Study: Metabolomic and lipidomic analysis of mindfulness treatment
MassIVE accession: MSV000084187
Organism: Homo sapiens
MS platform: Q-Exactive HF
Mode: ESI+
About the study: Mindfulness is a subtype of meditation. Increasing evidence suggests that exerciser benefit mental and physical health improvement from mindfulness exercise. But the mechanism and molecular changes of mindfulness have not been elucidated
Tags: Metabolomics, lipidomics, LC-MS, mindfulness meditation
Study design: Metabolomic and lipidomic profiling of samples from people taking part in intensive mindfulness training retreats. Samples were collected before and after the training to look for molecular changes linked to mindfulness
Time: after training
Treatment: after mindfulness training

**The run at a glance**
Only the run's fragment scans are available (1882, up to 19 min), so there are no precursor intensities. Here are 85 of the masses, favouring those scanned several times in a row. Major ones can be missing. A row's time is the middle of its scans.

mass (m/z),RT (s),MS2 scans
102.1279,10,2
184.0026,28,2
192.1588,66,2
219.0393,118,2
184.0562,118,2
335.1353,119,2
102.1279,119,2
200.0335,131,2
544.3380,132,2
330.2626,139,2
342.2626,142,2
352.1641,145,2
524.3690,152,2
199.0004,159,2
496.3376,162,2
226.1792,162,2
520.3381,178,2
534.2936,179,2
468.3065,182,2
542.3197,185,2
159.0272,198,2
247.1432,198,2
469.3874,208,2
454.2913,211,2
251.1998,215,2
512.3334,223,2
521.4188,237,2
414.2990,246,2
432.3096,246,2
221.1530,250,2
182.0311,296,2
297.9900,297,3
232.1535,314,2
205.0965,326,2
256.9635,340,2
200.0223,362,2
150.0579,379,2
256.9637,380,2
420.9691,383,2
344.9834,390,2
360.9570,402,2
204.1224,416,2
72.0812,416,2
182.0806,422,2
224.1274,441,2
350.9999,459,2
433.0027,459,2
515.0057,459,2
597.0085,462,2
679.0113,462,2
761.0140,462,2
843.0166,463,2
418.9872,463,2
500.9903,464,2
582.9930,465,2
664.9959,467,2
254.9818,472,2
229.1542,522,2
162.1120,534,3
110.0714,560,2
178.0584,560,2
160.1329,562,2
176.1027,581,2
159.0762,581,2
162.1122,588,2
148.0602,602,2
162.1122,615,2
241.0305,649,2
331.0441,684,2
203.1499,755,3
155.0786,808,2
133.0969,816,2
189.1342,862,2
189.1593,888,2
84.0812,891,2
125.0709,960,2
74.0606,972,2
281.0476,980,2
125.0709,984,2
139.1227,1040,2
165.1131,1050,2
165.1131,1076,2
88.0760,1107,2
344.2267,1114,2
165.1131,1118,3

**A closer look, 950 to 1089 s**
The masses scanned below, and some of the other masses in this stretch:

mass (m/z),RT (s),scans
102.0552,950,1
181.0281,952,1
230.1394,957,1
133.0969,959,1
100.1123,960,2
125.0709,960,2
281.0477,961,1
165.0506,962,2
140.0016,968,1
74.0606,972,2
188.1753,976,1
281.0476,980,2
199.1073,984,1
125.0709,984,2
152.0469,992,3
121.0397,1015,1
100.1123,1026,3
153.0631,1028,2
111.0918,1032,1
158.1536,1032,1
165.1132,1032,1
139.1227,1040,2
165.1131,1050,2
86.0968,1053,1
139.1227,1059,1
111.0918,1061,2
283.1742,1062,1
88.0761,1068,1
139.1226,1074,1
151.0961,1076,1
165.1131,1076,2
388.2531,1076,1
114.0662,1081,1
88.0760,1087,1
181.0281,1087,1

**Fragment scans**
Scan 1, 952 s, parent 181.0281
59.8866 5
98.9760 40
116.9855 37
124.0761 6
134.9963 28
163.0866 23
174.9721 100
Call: Reads as inorganic or metal-containing ion.

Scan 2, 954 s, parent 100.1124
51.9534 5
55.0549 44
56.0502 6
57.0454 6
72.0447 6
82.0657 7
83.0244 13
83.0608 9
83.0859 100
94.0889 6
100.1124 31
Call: Ion formula probably C6H14N+. Likely class: Organonitrogen compounds.
Annotated peaks: 55.0549 = C4H7+ loss of C2H7N; 56.0502 = C3H6N+ loss of C3H8; 83.0859 = C6H11+ loss of NH3; 100.1124 = C6H14N+ precursor

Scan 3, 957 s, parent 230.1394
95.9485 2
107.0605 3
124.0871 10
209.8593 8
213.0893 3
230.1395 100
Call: Ion formula probably C12H16N5+.

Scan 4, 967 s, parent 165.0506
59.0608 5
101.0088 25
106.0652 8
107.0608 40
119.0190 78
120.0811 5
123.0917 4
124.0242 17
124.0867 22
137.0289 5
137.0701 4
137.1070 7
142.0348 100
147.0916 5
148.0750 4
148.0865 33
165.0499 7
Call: Probably not a sample metabolite as such: magnesium adduct ion, MgC6H9N2O2+.

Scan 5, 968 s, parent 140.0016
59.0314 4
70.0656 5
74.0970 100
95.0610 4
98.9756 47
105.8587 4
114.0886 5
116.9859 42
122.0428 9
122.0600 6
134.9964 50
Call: Reads as inorganic or metal-containing ion. A better scan would help confirm this.

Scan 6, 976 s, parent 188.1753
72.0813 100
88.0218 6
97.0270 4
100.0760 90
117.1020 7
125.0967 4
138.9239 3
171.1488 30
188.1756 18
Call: [M+H]+ of C9H21N3O, probably N1-Acetylspermidine, CC(=O)NCCCNCCCCN. Likely class: Carboximidic acids and derivatives.
Annotated peaks: 72.0813 = C4H10N+ loss of C5H12N2O; 100.0760 = C5H10NO+ loss of C4H12N2; 117.1020 = C5H13N2O+ loss of C4H9N; 171.1488 = C9H19N2O+ loss of NH3; 188.1756 = C9H22N3O+ precursor
Ranked candidates for C9H21N3O [M+H]+: N1-Acetylspermidine, CC(=O)NCCCNCCCCN (0.71); other (0.29)

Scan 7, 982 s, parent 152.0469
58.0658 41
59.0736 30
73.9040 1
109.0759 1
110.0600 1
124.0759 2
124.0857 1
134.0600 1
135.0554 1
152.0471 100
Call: Low-mass fragments fit 58.0658 C3H8N+. Formula candidates: C4H11NO3P+, score 0.21.

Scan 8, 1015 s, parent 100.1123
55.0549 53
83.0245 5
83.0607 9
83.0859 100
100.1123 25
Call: Ion formula C6H14N+; adduct and structure open. A better scan would help confirm this.
Annotated peaks: 55.0549 = C4H7+ loss of C2H7N; 83.0859 = C6H11+ loss of NH3; 100.1123 = C6H14N+ precursor

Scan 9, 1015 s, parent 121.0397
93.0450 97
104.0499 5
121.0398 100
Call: Ion formula probably C6H5N2O+. A better scan would help confirm this.
Annotated peaks: 93.0450 = C5H5N2+ loss of CO; 121.0398 = C6H5N2O+ precursor

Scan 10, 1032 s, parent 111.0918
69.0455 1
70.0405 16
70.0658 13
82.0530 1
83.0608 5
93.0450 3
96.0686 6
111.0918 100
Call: Ion formula probably C6H11N2+.
Annotated peaks: 69.0455 = C3H5N2+ loss of C3H6; 70.0658 = C4H8N+ loss of C2H3N; 83.0608 = C4H7N2+ loss of C2H4; 111.0918 = C6H11N2+ precursor

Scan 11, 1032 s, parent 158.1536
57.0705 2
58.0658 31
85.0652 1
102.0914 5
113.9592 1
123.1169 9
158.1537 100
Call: [M+H]+ of C9H19NO, probably 2,2,6,6-Tetramethyl-4-piperidinol, CC1(C)CC(O)CC(C)(C)N1.
Annotated peaks: 57.0705 = C4H9+ loss of C5H11NO; 58.0658 = C3H8N+ loss of C6H12O; 102.0914 = C5H12NO+ loss of C4H8; 123.1169 = C9H15+ loss of H2O + NH3; 158.1537 = C9H20NO+ precursor
Ranked candidates for C9H19NO [M+H]+: 2,2,6,6-Tetramethyl-4-piperidinol, CC1(C)CC(O)CC(C)(C)N1 (0.77); other (0.23)

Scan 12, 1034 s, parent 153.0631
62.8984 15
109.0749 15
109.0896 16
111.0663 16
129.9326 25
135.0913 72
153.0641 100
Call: Losses from the precursor: CO2 to 109.0749. Low-mass fragments fit 111.0663 C4H7N4+.

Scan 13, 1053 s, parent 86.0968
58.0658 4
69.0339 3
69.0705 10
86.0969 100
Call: Likely formula C5H11N ([M+H]+, ion C5H12N+).
Annotated peaks: 58.0658 = C3H8N+ loss of C2H4; 69.0705 = C5H9+ loss of NH3; 86.0969 = C5H12N+ precursor
Ranked candidates for C5H11N [M+H]+: Piperidine, C1CCNCC1 (0.20); 3-methylbutan-1-imine, CC(C)CC=N (0.10); 2-methylbutan-1-imine, CCC(C)C=N (0.04); other (0.66)

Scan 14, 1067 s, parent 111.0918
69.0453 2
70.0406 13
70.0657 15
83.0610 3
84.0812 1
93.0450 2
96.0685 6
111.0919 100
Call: Ion formula probably C6H11N2+.
Annotated peaks: 69.0453 = C3H5N2+ loss of C3H6; 70.0657 = C4H8N+ loss of C2H3N; 83.0610 = C4H7N2+ loss of C2H4; 84.0812 = C5H10N+ loss of HCN; 111.0919 = C6H11N2+ precursor

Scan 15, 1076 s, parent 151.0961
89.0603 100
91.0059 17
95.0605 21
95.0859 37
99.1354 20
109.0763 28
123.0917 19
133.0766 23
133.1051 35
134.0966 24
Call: Low-mass fragments fit 123.0917 C7H11N2+, 95.0605 C5H7N2+, 89.0603 C4H9O2+. Commonly read as 89.0603 (polyethylene glycol unit), though other structures fit.

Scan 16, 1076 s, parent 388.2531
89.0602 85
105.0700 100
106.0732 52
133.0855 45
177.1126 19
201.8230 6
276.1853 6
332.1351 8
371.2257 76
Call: Likely Octaethylene glycol, OCCOCCOCCOCCOCCOCCOCCOCCO or a close isomer (C16H34O9, [M+NH4]+). Likely class: Organooxygen compounds.
Annotated peaks: 89.0602 = C4H9O2+; 105.0700 = C8H9+; 133.0855 = C6H13O3+; 177.1126 = C8H17O4+
Ranked candidates for C16H34O9 [M+NH4]+: Octaethylene glycol, OCCOCCOCCOCCOCCOCCOCCOCCO (0.43); other (0.57)

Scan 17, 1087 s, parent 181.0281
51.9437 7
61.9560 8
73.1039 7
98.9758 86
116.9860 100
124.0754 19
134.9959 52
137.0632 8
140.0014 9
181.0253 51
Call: Probably not a sample metabolite as such: calcium adduct ion, CaC9H10Na+.

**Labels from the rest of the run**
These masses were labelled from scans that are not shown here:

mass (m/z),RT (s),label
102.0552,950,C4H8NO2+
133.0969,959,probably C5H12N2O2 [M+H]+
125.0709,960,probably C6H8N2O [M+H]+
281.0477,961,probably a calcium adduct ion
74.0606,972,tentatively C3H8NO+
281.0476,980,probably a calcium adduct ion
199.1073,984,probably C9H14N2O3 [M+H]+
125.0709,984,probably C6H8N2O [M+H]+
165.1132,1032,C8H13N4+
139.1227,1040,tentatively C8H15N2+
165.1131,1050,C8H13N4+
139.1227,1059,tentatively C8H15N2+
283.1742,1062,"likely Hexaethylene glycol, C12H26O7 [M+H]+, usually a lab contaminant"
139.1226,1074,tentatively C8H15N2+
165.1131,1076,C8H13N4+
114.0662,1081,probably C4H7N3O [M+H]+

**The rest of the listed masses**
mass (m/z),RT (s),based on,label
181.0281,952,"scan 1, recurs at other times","probably an inorganic or metal-containing ion (perhaps background, or a peak's tail)"
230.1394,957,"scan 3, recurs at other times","tentatively C12H16N5+ (perhaps background, or a peak's tail)"
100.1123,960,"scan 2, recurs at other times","tentatively C6H14N+ (perhaps background, or a peak's tail)"
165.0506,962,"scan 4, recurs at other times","probably a magnesium adduct ion (perhaps background, or a peak's tail)"
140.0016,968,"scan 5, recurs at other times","probably an inorganic or metal-containing ion (perhaps background, or a peak's tail)"
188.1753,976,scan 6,"likely N1-Acetylspermidine, C9H21N3O [M+H]+"
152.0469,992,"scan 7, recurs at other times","unassigned (perhaps background, or a peak's tail)"
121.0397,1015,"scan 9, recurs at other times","tentatively C6H5N2O+ (perhaps background, or a peak's tail)"
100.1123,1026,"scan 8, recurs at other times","probably C6H14N+ (perhaps background, or a peak's tail)"
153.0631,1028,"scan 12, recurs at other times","unassigned (perhaps background, or a peak's tail)"
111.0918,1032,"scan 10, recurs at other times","tentatively C6H11N2+ (perhaps background, or a peak's tail)"
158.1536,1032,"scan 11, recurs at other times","likely 2,2,6,6-Tetramethyl-4-piperidinol, C9H19NO [M+H]+, usually a lab contaminant (perhaps background, or a peak's tail)"
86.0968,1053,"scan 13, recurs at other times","probably C5H11N [M+H]+ (perhaps background, or a peak's tail)"
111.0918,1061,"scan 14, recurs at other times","tentatively C6H11N2+ (perhaps background, or a peak's tail)"
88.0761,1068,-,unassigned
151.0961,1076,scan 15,unassigned
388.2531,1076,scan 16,"likely Octaethylene glycol or an isomer, C16H34O9 [M+NH4]+, usually a lab contaminant"
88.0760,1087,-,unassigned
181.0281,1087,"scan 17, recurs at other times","probably a calcium adduct ion (perhaps background, or a peak's tail)"